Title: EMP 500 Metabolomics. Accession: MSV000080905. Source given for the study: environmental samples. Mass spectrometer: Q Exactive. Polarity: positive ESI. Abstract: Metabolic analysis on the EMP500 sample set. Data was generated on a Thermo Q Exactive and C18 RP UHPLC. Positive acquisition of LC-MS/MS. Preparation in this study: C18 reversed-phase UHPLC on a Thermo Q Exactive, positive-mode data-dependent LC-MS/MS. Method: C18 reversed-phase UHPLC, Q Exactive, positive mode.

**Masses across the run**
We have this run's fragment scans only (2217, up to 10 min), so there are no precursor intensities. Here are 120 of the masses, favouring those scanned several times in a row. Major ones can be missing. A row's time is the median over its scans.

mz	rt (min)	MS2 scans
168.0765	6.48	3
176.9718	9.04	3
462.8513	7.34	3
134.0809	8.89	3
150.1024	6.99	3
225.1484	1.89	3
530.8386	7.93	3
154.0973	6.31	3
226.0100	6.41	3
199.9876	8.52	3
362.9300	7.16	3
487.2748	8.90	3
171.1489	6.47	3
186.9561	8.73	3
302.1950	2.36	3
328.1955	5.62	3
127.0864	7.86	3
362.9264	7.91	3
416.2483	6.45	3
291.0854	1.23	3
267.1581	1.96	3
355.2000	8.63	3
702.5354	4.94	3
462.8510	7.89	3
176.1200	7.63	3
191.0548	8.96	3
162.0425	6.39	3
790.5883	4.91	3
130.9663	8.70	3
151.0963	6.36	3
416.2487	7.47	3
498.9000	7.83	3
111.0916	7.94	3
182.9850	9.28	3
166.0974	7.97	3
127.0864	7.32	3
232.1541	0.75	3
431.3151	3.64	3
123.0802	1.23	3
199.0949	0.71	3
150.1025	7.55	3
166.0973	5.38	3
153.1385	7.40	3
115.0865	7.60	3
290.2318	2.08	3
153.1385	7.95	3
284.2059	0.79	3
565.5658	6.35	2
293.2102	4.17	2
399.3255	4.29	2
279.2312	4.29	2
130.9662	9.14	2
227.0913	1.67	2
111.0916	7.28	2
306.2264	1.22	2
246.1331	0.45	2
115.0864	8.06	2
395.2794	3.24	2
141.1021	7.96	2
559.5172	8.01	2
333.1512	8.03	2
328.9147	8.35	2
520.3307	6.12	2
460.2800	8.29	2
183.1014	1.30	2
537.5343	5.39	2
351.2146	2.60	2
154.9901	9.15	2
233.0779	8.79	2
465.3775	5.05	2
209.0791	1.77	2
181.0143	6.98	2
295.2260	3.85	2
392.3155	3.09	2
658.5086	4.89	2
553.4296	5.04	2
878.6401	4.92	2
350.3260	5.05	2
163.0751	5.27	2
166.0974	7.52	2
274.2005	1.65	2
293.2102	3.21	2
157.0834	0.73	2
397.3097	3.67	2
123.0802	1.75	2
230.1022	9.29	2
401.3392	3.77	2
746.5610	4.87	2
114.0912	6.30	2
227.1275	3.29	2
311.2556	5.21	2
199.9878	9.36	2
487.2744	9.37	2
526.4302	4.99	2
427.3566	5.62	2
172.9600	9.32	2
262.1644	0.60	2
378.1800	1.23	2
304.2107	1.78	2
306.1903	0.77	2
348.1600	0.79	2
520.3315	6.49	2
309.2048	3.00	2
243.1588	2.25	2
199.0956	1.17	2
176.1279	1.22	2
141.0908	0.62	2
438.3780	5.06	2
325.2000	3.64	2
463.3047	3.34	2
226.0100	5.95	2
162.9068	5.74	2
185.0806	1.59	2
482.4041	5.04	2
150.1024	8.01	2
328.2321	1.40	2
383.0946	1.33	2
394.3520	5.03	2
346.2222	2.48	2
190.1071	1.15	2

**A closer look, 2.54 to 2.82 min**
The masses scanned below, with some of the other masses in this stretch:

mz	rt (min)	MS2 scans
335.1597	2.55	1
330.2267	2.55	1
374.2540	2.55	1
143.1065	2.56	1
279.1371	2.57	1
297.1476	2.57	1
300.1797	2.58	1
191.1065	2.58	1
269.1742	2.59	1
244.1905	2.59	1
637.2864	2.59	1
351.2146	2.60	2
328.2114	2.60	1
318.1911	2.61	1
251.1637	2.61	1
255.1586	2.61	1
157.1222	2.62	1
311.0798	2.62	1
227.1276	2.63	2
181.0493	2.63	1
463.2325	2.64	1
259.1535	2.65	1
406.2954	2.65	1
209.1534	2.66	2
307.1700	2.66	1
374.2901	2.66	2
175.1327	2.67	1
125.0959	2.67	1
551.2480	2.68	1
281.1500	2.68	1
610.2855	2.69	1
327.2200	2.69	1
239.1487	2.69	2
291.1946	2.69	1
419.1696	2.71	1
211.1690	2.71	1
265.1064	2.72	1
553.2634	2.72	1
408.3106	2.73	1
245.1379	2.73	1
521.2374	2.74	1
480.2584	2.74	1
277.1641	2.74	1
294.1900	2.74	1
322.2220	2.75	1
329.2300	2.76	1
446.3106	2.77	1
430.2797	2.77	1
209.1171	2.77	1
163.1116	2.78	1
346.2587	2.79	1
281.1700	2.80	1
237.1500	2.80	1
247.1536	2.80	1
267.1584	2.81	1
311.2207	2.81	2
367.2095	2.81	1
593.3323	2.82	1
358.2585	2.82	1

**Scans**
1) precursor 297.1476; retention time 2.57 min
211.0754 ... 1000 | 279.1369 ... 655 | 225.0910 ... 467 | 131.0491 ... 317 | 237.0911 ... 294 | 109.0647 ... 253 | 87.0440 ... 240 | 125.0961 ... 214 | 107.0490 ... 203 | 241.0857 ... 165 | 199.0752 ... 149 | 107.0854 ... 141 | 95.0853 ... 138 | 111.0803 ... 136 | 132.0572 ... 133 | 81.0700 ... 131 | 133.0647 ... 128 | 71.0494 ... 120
The ion is C19H21O3+.
Assigned peaks: 71.0494 = C4H7O+ | 81.0700 = C6H9+ | 87.0440 = C4H7O2+ | 95.0853 = C7H11+ | 107.0490 = C7H7O+ | 107.0854 = C8H11+ | 109.0647 = C7H9O+ | 111.0803 = C7H11O+ | 125.0961 = C8H13O+ | 131.0491 = C9H7O+ | 132.0572 = C9H8O+• | 133.0647 = C9H9O+ | 199.0752 = C13H11O2+ (C6H10O lost) | 211.0754 = C14H11O2+ (C5H10O lost) | 225.0910 = C15H13O2+ (C4H8O lost) | 237.0911 = C16H13O2+ (C3H8O lost) | 241.0857 = C15H13O3+ (C4H8 lost) | 279.1369 = C19H19O2+ (H2O lost)

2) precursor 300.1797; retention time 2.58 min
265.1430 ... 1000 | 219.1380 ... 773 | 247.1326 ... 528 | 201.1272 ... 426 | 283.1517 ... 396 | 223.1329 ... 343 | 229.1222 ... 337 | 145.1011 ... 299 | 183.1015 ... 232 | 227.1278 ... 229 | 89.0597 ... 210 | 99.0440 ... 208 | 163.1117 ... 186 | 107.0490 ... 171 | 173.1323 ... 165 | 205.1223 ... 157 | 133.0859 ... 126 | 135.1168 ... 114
Likely formula C15H22O5 ([M+NH4]+, ion C15H26NO5+).
Assigned peaks: 89.0597 = C4H9O2+ | 99.0440 = C5H7O2+ | 107.0490 = C7H7O+ | 133.0859 = C6H13O3+ | 135.1168 = C10H15+ | 145.1011 = C11H13+ | 163.1117 = C11H15O+ | 173.1323 = C13H17+ | 183.1015 = C10H15O3+ | 201.1272 = C14H17O+ | 205.1223 = C13H17O2+ | 219.1380 = C14H19O2+ | 223.1329 = C13H19O3+ (C2H7NO2 lost) | 227.1278 = C12H19O4+ (C3H7NO lost) | 229.1222 = C15H17O2+ | 247.1326 = C15H19O3+ (2 H2O + NH3 lost) | 265.1430 = C15H21O4+ (H2O + NH3 lost)

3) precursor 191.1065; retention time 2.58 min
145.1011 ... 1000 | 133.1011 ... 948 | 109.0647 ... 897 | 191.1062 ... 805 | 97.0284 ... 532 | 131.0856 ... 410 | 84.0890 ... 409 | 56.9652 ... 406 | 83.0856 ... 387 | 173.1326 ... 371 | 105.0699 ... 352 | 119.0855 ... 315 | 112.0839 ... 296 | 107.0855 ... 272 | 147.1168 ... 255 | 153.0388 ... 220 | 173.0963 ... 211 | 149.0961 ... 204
The ion is C12H15O2+.
Assigned peaks: 83.0856 = C6H11+ | 97.0284 = C5H5O2+ (C7H10 lost) | 105.0699 = C8H9+ (C4H6O2 lost) | 107.0855 = C8H11+ (C4H4O2 lost) | 109.0647 = C7H9O+ (C5H6O lost) | 119.0855 = C9H11+ (C3H4O2 lost) | 131.0856 = C10H11+ (C2H4O2 lost) | 133.1011 = C10H13+ (C2H2O2 lost) | 145.1011 = C11H13+ (CH2O2 lost) | 147.1168 = C11H15+ (CO2 lost) | 149.0961 = C10H13O+ (C2H2O lost) | 173.0963 = C12H13O+ (H2O lost) | 191.1062 = C12H15O2+ (precursor)

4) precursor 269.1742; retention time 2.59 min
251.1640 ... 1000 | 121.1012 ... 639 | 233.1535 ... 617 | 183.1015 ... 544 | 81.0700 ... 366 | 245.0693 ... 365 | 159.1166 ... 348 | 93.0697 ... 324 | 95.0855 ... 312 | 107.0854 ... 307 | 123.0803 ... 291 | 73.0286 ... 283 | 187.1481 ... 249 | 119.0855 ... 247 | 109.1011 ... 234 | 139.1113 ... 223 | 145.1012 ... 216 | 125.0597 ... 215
The ion is C15H25O4+.
Assigned peaks: 73.0286 = C3H5O2+ | 81.0700 = C6H9+ | 93.0697 = C7H9+ | 95.0855 = C7H11+ | 107.0854 = C8H11+ | 109.1011 = C8H13+ | 119.0855 = C9H11+ | 121.1012 = C9H13+ | 123.0803 = C8H11O+ | 125.0597 = C7H9O2+ | 139.1113 = C9H15O+ | 145.1012 = C11H13+ | 159.1166 = C12H15+ | 183.1015 = C10H15O3+ (C5H10O lost) | 187.1481 = C14H19+ | 233.1535 = C15H21O2+ (2 H2O lost) | 251.1640 = C15H23O3+ (H2O lost)

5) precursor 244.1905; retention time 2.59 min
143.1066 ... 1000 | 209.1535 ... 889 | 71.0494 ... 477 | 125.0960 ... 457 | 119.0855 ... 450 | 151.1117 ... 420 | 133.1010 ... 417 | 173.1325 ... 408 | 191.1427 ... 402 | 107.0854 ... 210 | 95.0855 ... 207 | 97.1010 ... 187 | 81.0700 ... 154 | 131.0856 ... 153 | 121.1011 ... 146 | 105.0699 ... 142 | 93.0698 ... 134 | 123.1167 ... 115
Likely formula C13H22O3 ([M+NH4]+, ion C13H26NO3+).
Assigned peaks: 71.0494 = C4H7O+ | 81.0700 = C6H9+ | 93.0698 = C7H9+ | 95.0855 = C7H11+ | 97.1010 = C7H13+ | 105.0699 = C8H9+ | 107.0854 = C8H11+ | 119.0855 = C9H11+ | 121.1011 = C9H13+ | 123.1167 = C9H15+ | 125.0960 = C8H13O+ | 131.0856 = C10H11+ | 133.1010 = C10H13+ | 143.1066 = C8H15O2+ | 151.1117 = C10H15O+ | 173.1325 = C13H17+ | 191.1427 = C13H19O+ (2 H2O + NH3 lost) | 209.1535 = C13H21O2+ (H2O + NH3 lost)

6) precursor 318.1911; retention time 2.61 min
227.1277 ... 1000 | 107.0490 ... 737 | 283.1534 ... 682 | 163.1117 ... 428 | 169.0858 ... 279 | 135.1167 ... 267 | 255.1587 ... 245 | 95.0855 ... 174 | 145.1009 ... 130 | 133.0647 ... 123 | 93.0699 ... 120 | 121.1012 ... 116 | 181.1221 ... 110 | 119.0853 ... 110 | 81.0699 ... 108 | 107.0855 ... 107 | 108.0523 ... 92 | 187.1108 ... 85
Likely formula C15H24O6 ([M+NH4]+, ion C15H28NO6+).
Assigned peaks: 81.0699 = C6H9+ | 93.0699 = C7H9+ | 95.0855 = C7H11+ | 107.0490 = C7H7O+ | 107.0855 = C8H11+ | 119.0853 = C9H11+ | 121.1012 = C9H13+ | 133.0647 = C9H9O+ | 135.1167 = C10H15+ | 145.1009 = C11H13+ | 163.1117 = C11H15O+ | 169.0858 = C9H13O3+ | 181.1221 = C11H17O2+ | 187.1108 = C13H15O+ | 227.1277 = C12H19O4+ (C3H9NO2 lost) | 255.1587 = C14H23O4+ (CH5NO2 lost) | 283.1534 = C15H23O5+ (H2O + NH3 lost)

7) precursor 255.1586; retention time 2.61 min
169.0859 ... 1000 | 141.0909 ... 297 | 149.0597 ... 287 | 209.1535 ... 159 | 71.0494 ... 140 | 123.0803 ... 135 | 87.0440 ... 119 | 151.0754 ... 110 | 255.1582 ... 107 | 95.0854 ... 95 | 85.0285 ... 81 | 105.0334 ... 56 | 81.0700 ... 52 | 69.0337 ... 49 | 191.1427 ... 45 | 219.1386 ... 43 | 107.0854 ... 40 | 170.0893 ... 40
The ion is C14H23O4+.
Assigned peaks: 69.0337 = C4H5O+ | 71.0494 = C4H7O+ | 81.0700 = C6H9+ | 85.0285 = C4H5O2+ | 87.0440 = C4H7O2+ | 95.0854 = C7H11+ | 105.0334 = C7H5O+ | 123.0803 = C8H11O+ | 141.0909 = C8H13O2+ | 151.0754 = C9H11O2+ | 169.0859 = C9H13O3+ (C5H10O lost) | 191.1427 = C13H19O+ (CH2O2 + H2O lost) | 209.1535 = C13H21O2+ (CH2O2 lost) | 219.1386 = C14H19O2+ (2 H2O lost) | 255.1582 = C14H23O4+ (precursor)

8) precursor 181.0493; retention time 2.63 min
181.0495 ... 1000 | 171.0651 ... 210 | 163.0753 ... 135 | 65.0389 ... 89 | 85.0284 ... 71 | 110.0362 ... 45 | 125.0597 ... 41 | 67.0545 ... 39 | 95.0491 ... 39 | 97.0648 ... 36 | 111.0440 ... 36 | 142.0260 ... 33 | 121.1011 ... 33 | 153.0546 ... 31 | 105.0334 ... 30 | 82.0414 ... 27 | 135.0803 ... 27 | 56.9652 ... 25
Tentatively Syringic acid, COc1cc(C(=O)O)cc(OC)c1O (C9H10O5, [M+H-H2O]+).
Assigned peaks: 65.0389 = C5H5+ | 67.0545 = C5H7+ | 85.0284 = C4H5O2+ (C5H4O2 lost) | 95.0491 = C6H7O+ (C3H2O3 lost) | 97.0648 = C6H9O+ (C3O3 lost) | 105.0334 = C7H5O+ (C2H4O3 lost) | 110.0362 = C6H6O2+• | 111.0440 = C6H7O2+ (C3H2O2 lost) | 125.0597 = C7H9O2+ (C2O2 lost) | 142.0260 = C6H6O4+• | 153.0546 = C8H9O3+ (CO lost) | 181.0495 = C9H9O4+ (precursor)
Chance of each structure for C9H10O5 [M+H-H2O]+: Syringic acid, COc1cc(C(=O)O)cc(OC)c1O, p=0.56 | 3-Hydroxy-4,5-dimethoxybenzoic acid, COc1cc(C(=O)O)cc(O)c1OC, p=0.05 | not listed, p=0.39

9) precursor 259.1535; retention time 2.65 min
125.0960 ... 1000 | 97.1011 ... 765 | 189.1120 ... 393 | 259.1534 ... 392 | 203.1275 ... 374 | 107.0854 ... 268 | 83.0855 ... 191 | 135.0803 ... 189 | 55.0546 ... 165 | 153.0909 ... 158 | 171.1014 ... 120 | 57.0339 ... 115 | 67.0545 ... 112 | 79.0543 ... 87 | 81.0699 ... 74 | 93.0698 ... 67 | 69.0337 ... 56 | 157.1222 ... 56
Likely formula C13H22O5 ([M+H]+, ion C13H23O5+).
Assigned peaks: 55.0546 = C4H7+ | 57.0339 = C3H5O+ | 67.0545 = C5H7+ | 69.0337 = C4H5O+ | 79.0543 = C6H7+ | 81.0699 = C6H9+ | 83.0855 = C6H11+ | 93.0698 = C7H9+ | 97.1011 = C7H13+ | 107.0854 = C8H11+ | 125.0960 = C8H13O+ | 135.0803 = C9H11O+ | 153.0909 = C9H13O2+ | 157.1222 = C9H17O2+ | 171.1014 = C9H15O3+ (C4H8O2 lost) | 189.1120 = C9H17O4+ (C4H6O lost) | 203.1275 = C10H19O4+ (C3H4O lost) | 259.1534 = C13H23O5+ (precursor)
Chance of each structure for C13H22O5 [M+H]+: COC(=O)CCCCCCCC(=O)OCC1CO1 (in silico), p=0.05 | 9-[(3-methyloxiran-2-yl)methoxy]-9-oxononanoic acid, CC1OC1COC(=O)CCCCCCCC(=O)O, p=0.04 | 10-(oxiran-2-ylmethoxy)-10-oxodecanoic acid, O=C(O)CCCCCCCCC(=O)OCC1CO1, p=0.03 | not listed, p=0.88

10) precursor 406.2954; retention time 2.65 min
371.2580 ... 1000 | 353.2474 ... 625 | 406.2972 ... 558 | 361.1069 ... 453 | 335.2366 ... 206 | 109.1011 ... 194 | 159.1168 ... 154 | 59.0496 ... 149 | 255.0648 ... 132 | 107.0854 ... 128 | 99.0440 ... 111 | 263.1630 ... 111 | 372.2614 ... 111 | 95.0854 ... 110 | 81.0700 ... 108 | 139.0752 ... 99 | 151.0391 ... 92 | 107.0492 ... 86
Tentatively 3,12-Diketocholanic acid, CC(CCC(=O)O)C1CCC2C3CCC4CC(=O)CCC4(C)C3CC(=O)C12C or a related isomer (C24H36O4, [M+NH4]+). Likely class: Steroids and steroid derivatives.
Assigned peaks: 59.0496 = C3H7O+ | 81.0700 = C6H9+ | 95.0854 = C7H11+ | 99.0440 = C5H7O2+ | 107.0492 = C7H7O+ | 107.0854 = C8H11+ | 109.1011 = C8H13+ | 139.0752 = C8H11O2+ | 151.0391 = C8H7O3+ | 159.1168 = C12H15+ | 263.1630 = C16H23O3+ | 335.2366 = C24H31O+ | 353.2474 = C24H33O2+ (2 H2O + NH3 lost) | 371.2580 = C24H35O3+ (H2O + NH3 lost) | 406.2972 = C24H40NO4+ (precursor)
Chance of each structure for C24H36O4 [M+NH4]+: 3,12-Diketocholanic acid, CC(CCC(=O)O)C1CCC2C3CCC4CC(=O)CCC4(C)C3CC(=O)C12C, p=0.35 | 3beta-Hydroxy-11-oxo-5beta-chol-8-en-24-oic Acid, CC(CCC(=O)O)C1CCC2C3=C(C(=O)CC21C)C1(C)CCC(O)CC1CC3, p=0.12 | 3,7-Diketocholanic acid, CC(CCC(=O)O)C1CCC2C3C(=O)CC4CC(=O)CCC4(C)C3CCC12C, p=0.09 | CC(CCC(=O)O)C1CC(=O)C2=C3CCC4CC(O)CCC4(C)C3CCC21C, p=0.04 | 3,6-Diketocholanic acid, CC(CCC(=O)O)C1CCC2C3CC(=O)C4CC(=O)CCC4(C)C3CCC12C, p=0.04 | not listed, p=0.36

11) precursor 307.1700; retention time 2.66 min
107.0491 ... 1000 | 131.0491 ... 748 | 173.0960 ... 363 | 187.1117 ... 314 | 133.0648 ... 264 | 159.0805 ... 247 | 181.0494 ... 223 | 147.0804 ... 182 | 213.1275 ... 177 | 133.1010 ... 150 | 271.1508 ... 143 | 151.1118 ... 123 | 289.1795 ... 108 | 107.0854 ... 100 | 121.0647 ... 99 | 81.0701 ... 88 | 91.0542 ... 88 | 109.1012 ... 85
The ion is C21H23O2+.
Assigned peaks: 81.0701 = C6H9+ | 91.0542 = C7H7+ | 107.0491 = C7H7O+ | 107.0854 = C8H11+ | 109.1012 = C8H13+ | 121.0647 = C8H9O+ | 131.0491 = C9H7O+ | 133.0648 = C9H9O+ | 133.1010 = C10H13+ | 147.0804 = C10H11O+ | 151.1118 = C10H15O+ | 159.0805 = C11H11O+ | 173.0960 = C12H13O+ | 187.1117 = C13H15O+ | 213.1275 = C15H17O+ (C6H6O lost)

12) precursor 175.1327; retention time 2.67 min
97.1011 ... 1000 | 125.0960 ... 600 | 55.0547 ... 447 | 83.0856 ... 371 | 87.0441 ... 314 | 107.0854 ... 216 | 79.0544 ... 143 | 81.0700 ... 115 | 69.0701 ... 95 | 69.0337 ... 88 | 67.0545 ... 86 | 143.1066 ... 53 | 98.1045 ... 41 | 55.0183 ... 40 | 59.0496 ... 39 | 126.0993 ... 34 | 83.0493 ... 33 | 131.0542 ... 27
Likely formula C9H18O3 ([M+H]+, ion C9H19O3+).
Assigned peaks: 55.0183 = C3H3O+ | 55.0547 = C4H7+ | 67.0545 = C5H7+ | 69.0337 = C4H5O+ | 69.0701 = C5H9+ | 79.0544 = C6H7+ | 81.0700 = C6H9+ | 83.0856 = C6H11+ (C3H8O3 lost) | 87.0441 = C4H7O2+ (C5H12O lost) | 97.1011 = C7H13+ (C2H6O3 lost) | 107.0854 = C8H11+ | 125.0960 = C8H13O+ | 143.1066 = C8H15O2+ (CH4O lost)

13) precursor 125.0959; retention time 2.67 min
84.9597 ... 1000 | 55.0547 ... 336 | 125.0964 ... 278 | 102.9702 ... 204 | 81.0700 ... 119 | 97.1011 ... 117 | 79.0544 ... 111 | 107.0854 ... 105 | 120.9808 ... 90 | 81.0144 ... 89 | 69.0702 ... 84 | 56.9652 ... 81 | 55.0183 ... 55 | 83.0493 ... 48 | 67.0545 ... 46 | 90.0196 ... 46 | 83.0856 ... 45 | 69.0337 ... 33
Likely formula C8H12O ([M+H]+, ion C8H13O+).

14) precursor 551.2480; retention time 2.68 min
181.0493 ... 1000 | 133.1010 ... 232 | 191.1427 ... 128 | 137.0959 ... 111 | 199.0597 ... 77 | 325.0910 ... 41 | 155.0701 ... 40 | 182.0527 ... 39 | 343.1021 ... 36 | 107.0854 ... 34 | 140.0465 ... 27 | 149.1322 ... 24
Likely formula C28H38O11 ([M+H]+, ion C28H39O11+). Likely class: Tannins.
Assigned peaks: 133.1010 = C10H13+ | 137.0959 = C9H13O+ | 155.0701 = C8H11O3+ | 181.0493 = C9H9O4+ | 191.1427 = C13H19O+ | 199.0597 = C9H11O5+ | 325.0910 = C15H17O8+
Chance of each structure for C28H38O11 [M+H]+: COc1cc(C(=O)OCC2OC(OC(C)C=CC3C(C)=CC(=O)CC3(C)C)C(O)C(O)C2O)cc(OC)c1O (in silico), p=0.22 | not listed, p=0.78

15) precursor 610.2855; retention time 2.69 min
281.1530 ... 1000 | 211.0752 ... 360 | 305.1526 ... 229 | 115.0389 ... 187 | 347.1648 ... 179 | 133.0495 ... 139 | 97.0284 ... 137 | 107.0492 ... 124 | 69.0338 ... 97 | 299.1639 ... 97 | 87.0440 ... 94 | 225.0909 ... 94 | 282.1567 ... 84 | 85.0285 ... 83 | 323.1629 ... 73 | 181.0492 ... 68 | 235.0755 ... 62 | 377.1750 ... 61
Tentatively Aceroside III, OCC1(O)COC(OCC2OC(OC3CCCCc4ccc(O)c(c4)Oc4ccc(cc4)CC3)C(O)C(O)C2O)C1O or a related isomer (C30H40O12, [M+NH4]+).
Assigned peaks: 69.0338 = C4H5O+ | 85.0285 = C4H5O2+ | 87.0440 = C4H7O2+ | 97.0284 = C5H5O2+ | 107.0492 = C7H7O+ | 115.0389 = C5H7O3+ | 133.0495 = C5H9O4+ | 181.0492 = C9H9O4+ | 211.0752 = C14H11O2+ | 225.0909 = C15H13O2+ | 235.0755 = C16H11O2+ | 281.1530 = C19H21O2+ | 299.1639 = C19H23O3+ | 305.1526 = C21H21O2+ | 323.1629 = C21H23O3+
Chance of each structure for C30H40O12 [M+NH4]+: Aceroside III, OCC1(O)COC(OCC2OC(OC3CCCCc4ccc(O)c(c4)Oc4ccc(cc4)CC3)C(O)C(O)C2O)C1O, p=0.34 | OCC1(O)COC(OCC2OC(OC3CCCCc4ccc(O)c(c4)Oc4cccc(c4)CC3)C(O)C(O)C2O)C1O, p=0.13 | not listed, p=0.53

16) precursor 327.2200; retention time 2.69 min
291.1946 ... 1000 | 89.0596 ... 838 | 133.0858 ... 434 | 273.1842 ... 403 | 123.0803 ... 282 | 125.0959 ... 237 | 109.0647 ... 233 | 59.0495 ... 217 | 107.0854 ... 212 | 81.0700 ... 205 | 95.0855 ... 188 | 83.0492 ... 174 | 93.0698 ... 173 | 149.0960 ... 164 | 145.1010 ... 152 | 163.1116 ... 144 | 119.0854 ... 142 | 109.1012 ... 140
Fragments with one fitting formula: 119.0854 C9H11+, 109.1012 C8H13+, 107.0854 C8H11+, 95.0855 C7H11+, 93.0698 C7H9+, 89.0596 C4H9O2+, 83.0492 C5H7O+, 81.0700 C6H9+, 59.0495 C3H7O+.

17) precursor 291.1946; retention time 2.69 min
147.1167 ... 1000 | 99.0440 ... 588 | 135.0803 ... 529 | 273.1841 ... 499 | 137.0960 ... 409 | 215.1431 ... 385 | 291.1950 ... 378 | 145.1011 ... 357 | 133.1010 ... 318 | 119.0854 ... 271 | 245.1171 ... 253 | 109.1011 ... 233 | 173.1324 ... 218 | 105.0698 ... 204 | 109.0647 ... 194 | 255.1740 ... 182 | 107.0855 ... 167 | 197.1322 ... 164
The ion is C18H27O3+.
Assigned peaks: 99.0440 = C5H7O2+ | 105.0698 = C8H9+ | 107.0855 = C8H11+ | 109.0647 = C7H9O+ | 109.1011 = C8H13+ | 119.0854 = C9H11+ | 133.1010 = C10H13+ | 135.0803 = C9H11O+ | 137.0960 = C9H13O+ | 145.1011 = C11H13+ | 147.1167 = C11H15+ | 173.1324 = C13H17+ | 197.1322 = C15H17+ | 215.1431 = C15H19O+ (C3H8O2 lost) | 255.1740 = C18H23O+ (2 H2O lost) | 273.1841 = C18H25O2+ (H2O lost) | 291.1950 = C18H27O3+ (precursor)

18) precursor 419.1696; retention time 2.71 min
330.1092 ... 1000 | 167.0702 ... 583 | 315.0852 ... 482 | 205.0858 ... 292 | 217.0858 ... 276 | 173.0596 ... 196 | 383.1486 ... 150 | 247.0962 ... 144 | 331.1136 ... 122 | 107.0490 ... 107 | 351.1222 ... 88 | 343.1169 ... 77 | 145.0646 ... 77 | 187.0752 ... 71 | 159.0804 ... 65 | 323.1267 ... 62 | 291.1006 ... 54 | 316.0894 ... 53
Tentative: syringaresinol (C22H26O8, [M+H]+), COc1cc(C2OCC3C(c4cc(OC)c(O)c(OC)c4)OCC23)cc(OC)c1O, or a close isomer.
Assigned peaks: 107.0490 = C7H7O+ | 145.0646 = C10H9O+ | 167.0702 = C9H11O3+ | 173.0596 = C11H9O2+ | 187.0752 = C12H11O2+ | 205.0858 = C12H13O3+ | 217.0858 = C13H13O3+ | 247.0962 = C14H15O4+ | 291.1006 = C19H15O3+ | 315.0852 = C17H15O6+ | 330.1092 = C18H18O6+• | 343.1169 = C19H19O6+ (C3H8O2 lost) | 351.1222 = C21H19O5+

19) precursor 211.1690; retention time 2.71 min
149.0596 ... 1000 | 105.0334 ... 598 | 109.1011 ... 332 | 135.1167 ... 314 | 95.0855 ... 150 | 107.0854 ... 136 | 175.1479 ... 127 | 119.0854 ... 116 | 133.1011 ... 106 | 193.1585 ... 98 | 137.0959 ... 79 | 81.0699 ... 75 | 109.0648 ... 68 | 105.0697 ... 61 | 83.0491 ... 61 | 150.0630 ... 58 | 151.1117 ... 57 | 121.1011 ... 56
Likely formula C13H22O2 ([M+H]+, ion C13H23O2+).

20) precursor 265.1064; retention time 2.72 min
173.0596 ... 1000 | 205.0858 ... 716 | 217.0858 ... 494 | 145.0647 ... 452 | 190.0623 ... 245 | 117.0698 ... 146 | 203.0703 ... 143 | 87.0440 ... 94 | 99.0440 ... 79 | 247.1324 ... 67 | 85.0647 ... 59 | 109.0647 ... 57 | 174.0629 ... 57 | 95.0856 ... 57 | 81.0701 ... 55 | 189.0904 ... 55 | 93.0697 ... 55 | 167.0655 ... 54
The ion is C14H17O5+.
Assigned peaks: 81.0701 = C6H9+ | 85.0647 = C5H9O+ | 87.0440 = C4H7O2+ | 93.0697 = C7H9+ | 95.0856 = C7H11+ | 99.0440 = C5H7O2+ | 109.0647 = C7H9O+ | 117.0698 = C9H9+ | 145.0647 = C10H9O+ | 173.0596 = C11H9O2+ (C3H8O3 lost) | 189.0904 = C12H13O2+ (C2H4O3 lost) | 190.0623 = C11H10O3+• | 203.0703 = C12H11O3+ (C2H6O2 lost) | 205.0858 = C12H13O3+ (C2H4O2 lost) | 217.0858 = C13H13O3+ (CH4O2 lost)

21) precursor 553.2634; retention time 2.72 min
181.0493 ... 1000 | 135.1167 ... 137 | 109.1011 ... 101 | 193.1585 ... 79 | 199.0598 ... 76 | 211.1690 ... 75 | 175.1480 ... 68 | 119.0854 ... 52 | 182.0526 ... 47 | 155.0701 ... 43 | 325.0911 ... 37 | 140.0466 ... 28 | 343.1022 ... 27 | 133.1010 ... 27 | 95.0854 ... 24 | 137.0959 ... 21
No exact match. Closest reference: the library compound, CC1=C(CCC(C)OC2OC(COC(=O)c3cc(O)c(O)c(O)c3)C(O)C(O)C2O)C(C)(C)CC(=O)C1 ([M+H]+ 525.2330), shifted by +28.0313 (+C2H4). Likely C28H40O11, observed as [M+H]+.
Assigned peaks: 95.0854 = C7H11+ | 109.1011 = C8H13+ | 119.0854 = C9H11+ | 133.1010 = C10H13+ | 135.1167 = C10H15+ | 137.0959 = C9H13O+ | 155.0701 = C8H11O3+ | 175.1480 = C13H19+ | 181.0493 = C9H9O4+ | 193.1585 = C13H21O+ | 199.0598 = C9H11O5+ | 211.1690 = C13H23O2+ | 325.0911 = C15H17O8+ | 343.1022 = C15H19O9+

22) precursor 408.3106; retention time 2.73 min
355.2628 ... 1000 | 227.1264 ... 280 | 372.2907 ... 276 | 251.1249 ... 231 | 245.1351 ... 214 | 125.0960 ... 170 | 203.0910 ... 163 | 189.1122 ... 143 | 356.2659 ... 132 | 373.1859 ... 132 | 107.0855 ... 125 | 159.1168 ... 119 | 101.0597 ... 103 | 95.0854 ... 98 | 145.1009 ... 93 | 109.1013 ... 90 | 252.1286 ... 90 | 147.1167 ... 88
The ion is C24H42NO4+. Likely class: Steroids and steroid derivatives.
Assigned peaks: 95.0854 = C7H11+ | 101.0597 = C5H9O2+ | 107.0855 = C8H11+ | 109.1013 = C8H13+ | 125.0960 = C8H13O+ | 145.1009 = C11H13+ | 147.1167 = C11H15+ | 159.1168 = C12H15+ | 189.1122 = C9H17O4+ | 227.1264 = C12H19O4+ | 355.2628 = C24H35O2+ (2 H2O + NH3 lost) | 372.2907 = C24H38NO2+ (2 H2O lost)

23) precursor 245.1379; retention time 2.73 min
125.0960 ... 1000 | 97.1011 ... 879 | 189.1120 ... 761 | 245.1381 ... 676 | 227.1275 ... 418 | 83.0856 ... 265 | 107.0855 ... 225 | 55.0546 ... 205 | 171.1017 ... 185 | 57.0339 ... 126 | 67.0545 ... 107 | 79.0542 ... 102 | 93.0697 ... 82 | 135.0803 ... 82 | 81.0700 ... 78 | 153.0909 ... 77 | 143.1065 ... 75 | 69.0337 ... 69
The ion is C12H21O5+.
Assigned peaks: 55.0546 = C4H7+ | 57.0339 = C3H5O+ | 67.0545 = C5H7+ | 69.0337 = C4H5O+ | 79.0542 = C6H7+ | 81.0700 = C6H9+ | 83.0856 = C6H11+ | 93.0697 = C7H9+ | 97.1011 = C7H13+ | 107.0855 = C8H11+ | 125.0960 = C8H13O+ | 135.0803 = C9H11O+ | 143.1065 = C8H15O2+ | 153.0909 = C9H13O2+ (C3H8O3 lost) | 171.1017 = C9H15O3+ (C3H6O2 lost) | 189.1120 = C9H17O4+ (C3H4O lost) | 227.1275 = C12H19O4+ (H2O lost) | 245.1381 = C12H21O5+ (precursor)

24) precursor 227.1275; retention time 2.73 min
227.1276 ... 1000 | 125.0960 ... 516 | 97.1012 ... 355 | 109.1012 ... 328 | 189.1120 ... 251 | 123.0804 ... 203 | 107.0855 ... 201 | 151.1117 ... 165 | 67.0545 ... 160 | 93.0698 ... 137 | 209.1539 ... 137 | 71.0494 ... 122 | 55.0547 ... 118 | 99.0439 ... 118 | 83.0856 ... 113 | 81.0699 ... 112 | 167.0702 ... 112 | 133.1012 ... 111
The ion is C12H19O4+.
Assigned peaks: 55.0547 = C4H7+ | 67.0545 = C5H7+ | 71.0494 = C4H7O+ | 81.0699 = C6H9+ | 83.0856 = C6H11+ | 93.0698 = C7H9+ | 97.1012 = C7H13+ | 99.0439 = C5H7O2+ | 107.0855 = C8H11+ | 109.1012 = C8H13+ | 123.0804 = C8H11O+ | 125.0960 = C8H13O+ | 133.1012 = C10H13+ (C2H6O4 lost) | 151.1117 = C10H15O+ (C2H4O3 lost) | 167.0702 = C9H11O3+ (C3H8O lost) | 189.1120 = C9H17O4+ (C3H2 lost) | 227.1276 = C12H19O4+ (precursor)

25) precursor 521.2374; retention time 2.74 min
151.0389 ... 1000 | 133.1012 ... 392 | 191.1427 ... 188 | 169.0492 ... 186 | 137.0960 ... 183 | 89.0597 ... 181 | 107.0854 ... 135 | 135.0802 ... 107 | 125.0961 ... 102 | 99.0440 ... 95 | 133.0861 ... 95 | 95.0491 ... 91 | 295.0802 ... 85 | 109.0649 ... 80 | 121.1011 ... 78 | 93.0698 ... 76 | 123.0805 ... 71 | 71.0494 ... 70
Ion formula probably C27H37O10+.
Assigned peaks: 71.0494 = C4H7O+ | 89.0597 = C4H9O2+ | 93.0698 = C7H9+ | 95.0491 = C6H7O+ | 99.0440 = C5H7O2+ | 107.0854 = C8H11+ | 109.0649 = C7H9O+ | 121.1011 = C9H13+ | 123.0805 = C8H11O+ | 125.0961 = C8H13O+ | 133.0861 = C6H13O3+ | 133.1012 = C10H13+ | 135.0802 = C9H11O+ | 137.0960 = C9H13O+ | 151.0389 = C8H7O3+ | 169.0492 = C8H9O4+ | 191.1427 = C13H19O+ | 295.0802 = C14H15O7+

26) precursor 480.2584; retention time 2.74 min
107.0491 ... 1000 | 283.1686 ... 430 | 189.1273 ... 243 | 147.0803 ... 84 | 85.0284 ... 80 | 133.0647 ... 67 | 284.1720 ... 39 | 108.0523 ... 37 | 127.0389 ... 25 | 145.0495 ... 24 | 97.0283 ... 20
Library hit: 2-[1,7-bis(4-hydroxyphenyl)heptan-3-yloxy]-6-(hydroxymethyl)oxane-3,4,5-triol; C25H34O8; [M+NH4]+; OCC1OC(OC(CCCCc2ccc(O)cc2)CCc2ccc(O)cc2)C(O)C(O)C1O. Stereochemistry is not determined.
Assigned peaks: 85.0284 = C4H5O2+ | 97.0283 = C5H5O2+ | 107.0491 = C7H7O+ | 127.0389 = C6H7O3+ | 133.0647 = C9H9O+ | 145.0495 = C6H9O4+ | 147.0803 = C10H11O+ | 189.1273 = C13H17O+ | 283.1686 = C19H23O2+

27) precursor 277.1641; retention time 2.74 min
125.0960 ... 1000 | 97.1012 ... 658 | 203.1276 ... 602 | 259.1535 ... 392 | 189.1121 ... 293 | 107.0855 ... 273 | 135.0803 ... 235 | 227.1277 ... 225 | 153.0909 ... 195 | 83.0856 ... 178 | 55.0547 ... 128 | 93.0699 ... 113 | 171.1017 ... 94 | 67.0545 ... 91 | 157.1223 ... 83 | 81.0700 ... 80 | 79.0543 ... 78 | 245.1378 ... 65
Likely formula C13H24O6 ([M+H]+, ion C13H25O6+).
Assigned peaks: 55.0547 = C4H7+ | 67.0545 = C5H7+ | 79.0543 = C6H7+ | 81.0700 = C6H9+ | 83.0856 = C6H11+ | 93.0699 = C7H9+ | 97.1012 = C7H13+ | 107.0855 = C8H11+ | 125.0960 = C8H13O+ | 135.0803 = C9H11O+ | 157.1223 = C9H17O2+ | 171.1017 = C9H15O3+ | 189.1121 = C9H17O4+ (C4H8O2 lost) | 203.1276 = C10H19O4+ (C3H6O2 lost) | 227.1277 = C12H19O4+ | 245.1378 = C12H21O5+ (CH4O lost) | 259.1535 = C13H23O5+ (H2O lost)
Chance of each structure for C13H24O6 [M+H]+: 9-O-(2,3-dihydroxypropyl) 1-O-methyl nonanedioate, COC(=O)CCCCCCCC(=O)OCC(O)CO (in silico), p=0.14 | not listed, p=0.86

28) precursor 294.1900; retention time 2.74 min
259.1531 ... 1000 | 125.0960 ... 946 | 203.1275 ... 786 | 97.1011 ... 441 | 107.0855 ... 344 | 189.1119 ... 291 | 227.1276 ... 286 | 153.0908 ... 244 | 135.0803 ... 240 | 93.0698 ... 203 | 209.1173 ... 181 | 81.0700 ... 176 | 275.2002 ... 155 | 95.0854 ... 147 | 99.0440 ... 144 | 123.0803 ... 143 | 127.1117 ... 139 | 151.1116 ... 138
Elutes with scan 27, and the two masses fit one molecule, C13H24O6, as [M+H]+ there and [M+NH4]+ here. Probably MG 10:1;O2, C13H24O6, as [M+NH4]+.
Assigned peaks: 81.0700 = C6H9+ | 93.0698 = C7H9+ | 95.0854 = C7H11+ | 97.1011 = C7H13+ | 99.0440 = C5H7O2+ | 107.0855 = C8H11+ | 123.0803 = C8H11O+ | 125.0960 = C8H13O+ | 127.1117 = C8H15O+ | 135.0803 = C9H11O+ | 151.1116 = C10H15O+ | 153.0908 = C9H13O2+ | 189.1119 = C9H17O4+ | 203.1275 = C10H19O4+ (C3H9NO2 lost) | 209.1173 = C12H17O3+ | 227.1276 = C12H19O4+ | 259.1531 = C13H23O5+ (H2O + NH3 lost)

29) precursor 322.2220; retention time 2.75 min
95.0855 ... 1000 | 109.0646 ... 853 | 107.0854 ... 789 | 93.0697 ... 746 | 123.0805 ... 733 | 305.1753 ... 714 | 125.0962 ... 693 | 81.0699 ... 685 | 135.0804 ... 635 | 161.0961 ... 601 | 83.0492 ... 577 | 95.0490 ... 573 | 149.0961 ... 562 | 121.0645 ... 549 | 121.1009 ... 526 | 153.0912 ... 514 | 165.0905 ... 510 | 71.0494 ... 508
Ion formula probably C15H32NO6+.
Assigned peaks: 71.0494 = C4H7O+ | 81.0699 = C6H9+ | 83.0492 = C5H7O+ | 93.0697 = C7H9+ | 95.0490 = C6H7O+ | 95.0855 = C7H11+ | 107.0854 = C8H11+ | 109.0646 = C7H9O+ | 121.0645 = C8H9O+ | 121.1009 = C9H13+ | 123.0805 = C8H11O+ | 125.0962 = C8H13O+ | 135.0804 = C9H11O+ | 149.0961 = C10H13O+ | 153.0912 = C9H13O2+ | 161.0961 = C11H13O+ | 165.0905 = C10H13O2+

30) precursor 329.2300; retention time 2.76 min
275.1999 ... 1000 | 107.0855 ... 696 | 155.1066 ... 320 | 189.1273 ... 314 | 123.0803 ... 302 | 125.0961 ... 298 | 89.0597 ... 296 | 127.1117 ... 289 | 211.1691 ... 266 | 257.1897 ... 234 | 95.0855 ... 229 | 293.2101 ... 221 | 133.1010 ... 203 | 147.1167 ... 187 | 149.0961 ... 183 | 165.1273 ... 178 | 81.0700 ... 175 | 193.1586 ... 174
Ion formula probably C18H33O5+. A better scan would help confirm this.
Assigned peaks: 81.0700 = C6H9+ | 95.0855 = C7H11+ | 107.0855 = C8H11+ | 123.0803 = C8H11O+ | 125.0961 = C8H13O+ | 127.1117 = C8H15O+ | 133.1010 = C10H13+ | 147.1167 = C11H15+ | 149.0961 = C10H13O+ | 155.1066 = C9H15O2+ | 165.1273 = C11H17O+ | 193.1586 = C13H21O+ | 211.1691 = C13H23O2+ | 257.1897 = C18H25O+ | 275.1999 = C18H27O2+ (3 H2O lost) | 293.2101 = C18H29O3+ (2 H2O lost)

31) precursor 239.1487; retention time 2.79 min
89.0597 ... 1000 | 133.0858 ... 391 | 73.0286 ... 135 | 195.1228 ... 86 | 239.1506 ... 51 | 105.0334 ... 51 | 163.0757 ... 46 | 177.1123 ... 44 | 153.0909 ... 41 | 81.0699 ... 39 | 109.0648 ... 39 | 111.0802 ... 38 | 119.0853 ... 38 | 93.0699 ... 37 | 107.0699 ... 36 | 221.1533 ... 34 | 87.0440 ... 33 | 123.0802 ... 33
[M+H]+ of C10H22O6, probably pentaethylene glycol, OCCOCCOCCOCCOCCO.
Assigned peaks: 73.0286 = C3H5O2+ | 89.0597 = C4H9O2+ | 105.0334 = C7H5O+ | 133.0858 = C6H13O3+ | 153.0909 = C9H13O2+ | 177.1123 = C8H17O4+ (C2H6O2 lost) | 195.1228 = C8H19O5+ (C2H4O lost) | 239.1506 = C10H23O6+ (precursor)
Chance of each structure for C10H22O6 [M+H]+: pentaethylene glycol, OCCOCCOCCOCCOCCO, p=0.83 | not listed, p=0.17

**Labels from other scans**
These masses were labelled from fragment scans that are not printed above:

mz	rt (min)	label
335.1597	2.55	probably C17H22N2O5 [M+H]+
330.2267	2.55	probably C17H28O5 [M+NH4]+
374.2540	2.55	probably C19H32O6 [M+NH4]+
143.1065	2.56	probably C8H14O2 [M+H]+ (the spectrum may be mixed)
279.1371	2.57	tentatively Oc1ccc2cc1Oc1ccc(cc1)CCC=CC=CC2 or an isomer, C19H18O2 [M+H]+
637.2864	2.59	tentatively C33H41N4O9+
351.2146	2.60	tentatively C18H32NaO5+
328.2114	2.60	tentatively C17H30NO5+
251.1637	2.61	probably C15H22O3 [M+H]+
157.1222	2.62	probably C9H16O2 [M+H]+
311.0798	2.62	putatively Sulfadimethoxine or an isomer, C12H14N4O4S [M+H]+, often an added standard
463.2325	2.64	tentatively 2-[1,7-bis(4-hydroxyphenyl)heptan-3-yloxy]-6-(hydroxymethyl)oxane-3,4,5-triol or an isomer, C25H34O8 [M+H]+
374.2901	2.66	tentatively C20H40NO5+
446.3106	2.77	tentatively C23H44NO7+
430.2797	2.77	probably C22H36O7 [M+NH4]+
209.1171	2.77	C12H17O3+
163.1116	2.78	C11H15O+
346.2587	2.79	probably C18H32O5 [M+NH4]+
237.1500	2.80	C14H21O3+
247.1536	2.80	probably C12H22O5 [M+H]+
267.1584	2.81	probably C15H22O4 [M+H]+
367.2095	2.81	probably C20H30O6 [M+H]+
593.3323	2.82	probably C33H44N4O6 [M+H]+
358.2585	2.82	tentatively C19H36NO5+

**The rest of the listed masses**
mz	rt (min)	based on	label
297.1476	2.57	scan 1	C19H21O3+
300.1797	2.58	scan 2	probably C15H22O5 [M+NH4]+
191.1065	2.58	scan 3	C12H15O2+
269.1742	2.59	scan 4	C15H25O4+
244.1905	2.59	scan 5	probably C13H22O3 [M+NH4]+
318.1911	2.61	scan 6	probably C15H24O6 [M+NH4]+
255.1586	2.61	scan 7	C14H23O4+
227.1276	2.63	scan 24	C12H19O4+
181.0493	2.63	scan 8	tentatively Syringic acid, C9H10O5 [M+H-H2O]+
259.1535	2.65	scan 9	probably C13H22O5 [M+H]+
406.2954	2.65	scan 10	tentatively 3,12-Diketocholanic acid or an isomer, C24H36O4 [M+NH4]+
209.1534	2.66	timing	probably [M+H-H2O]+ of the molecule that gives 244.1905 (C13H22O3)
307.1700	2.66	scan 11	C21H23O2+
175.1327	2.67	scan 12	probably C9H18O3 [M+H]+
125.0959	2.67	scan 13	probably C8H12O [M+H]+
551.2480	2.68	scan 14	probably C28H38O11 [M+H]+
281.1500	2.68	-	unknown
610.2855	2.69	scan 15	tentatively Aceroside III or an isomer, C30H40O12 [M+NH4]+
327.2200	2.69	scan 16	unknown
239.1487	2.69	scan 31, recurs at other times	likely pentaethylene glycol, C10H22O6 [M+H]+, usually a lab contaminant (perhaps background, or a peak's tail)
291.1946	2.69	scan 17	C18H27O3+
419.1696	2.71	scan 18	tentatively syringaresinol or an isomer, C22H26O8 [M+H]+
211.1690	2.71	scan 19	probably C13H22O2 [M+H]+
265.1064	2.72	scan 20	C14H17O5+
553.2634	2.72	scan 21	probably C28H40O11 [M+H]+
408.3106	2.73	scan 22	C24H42NO4+
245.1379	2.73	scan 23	C12H21O5+
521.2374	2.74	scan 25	tentatively C27H37O10+
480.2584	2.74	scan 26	putatively 2-[1,7-bis(4-hydroxyphenyl)heptan-3-yloxy]-6-(hydroxymethyl)oxane-3,4,5-triol or an isomer, C25H34O8 [M+NH4]+
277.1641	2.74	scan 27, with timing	probably [M+H]+ of the molecule that gives 294.1900 (likely MG 10:1;O2)
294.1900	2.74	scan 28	likely MG 10:1;O2, C13H24O6 [M+NH4]+
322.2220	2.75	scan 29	tentatively C15H32NO6+
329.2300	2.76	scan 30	tentatively C18H33O5+
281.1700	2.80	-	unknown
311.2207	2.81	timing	probably [M+H-H2O]+ of the molecule that gives 346.2587 (C18H32O5)

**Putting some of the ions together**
- At 2.59 min, 2 masses probably come from one molecule, C13H22O3: 244.1905 [M+NH4]+ and 209.1534 [M+H-H2O]+.
- At 2.74 min, 2 masses probably come from one molecule, likely MG 10:1;O2 (C13H24O6): 294.1900 [M+NH4]+ and 277.1641 [M+H]+.
- At 2.79 min, 2 masses probably come from one molecule, C18H32O5: 346.2587 [M+NH4]+ and 311.2207 [M+H-H2O]+.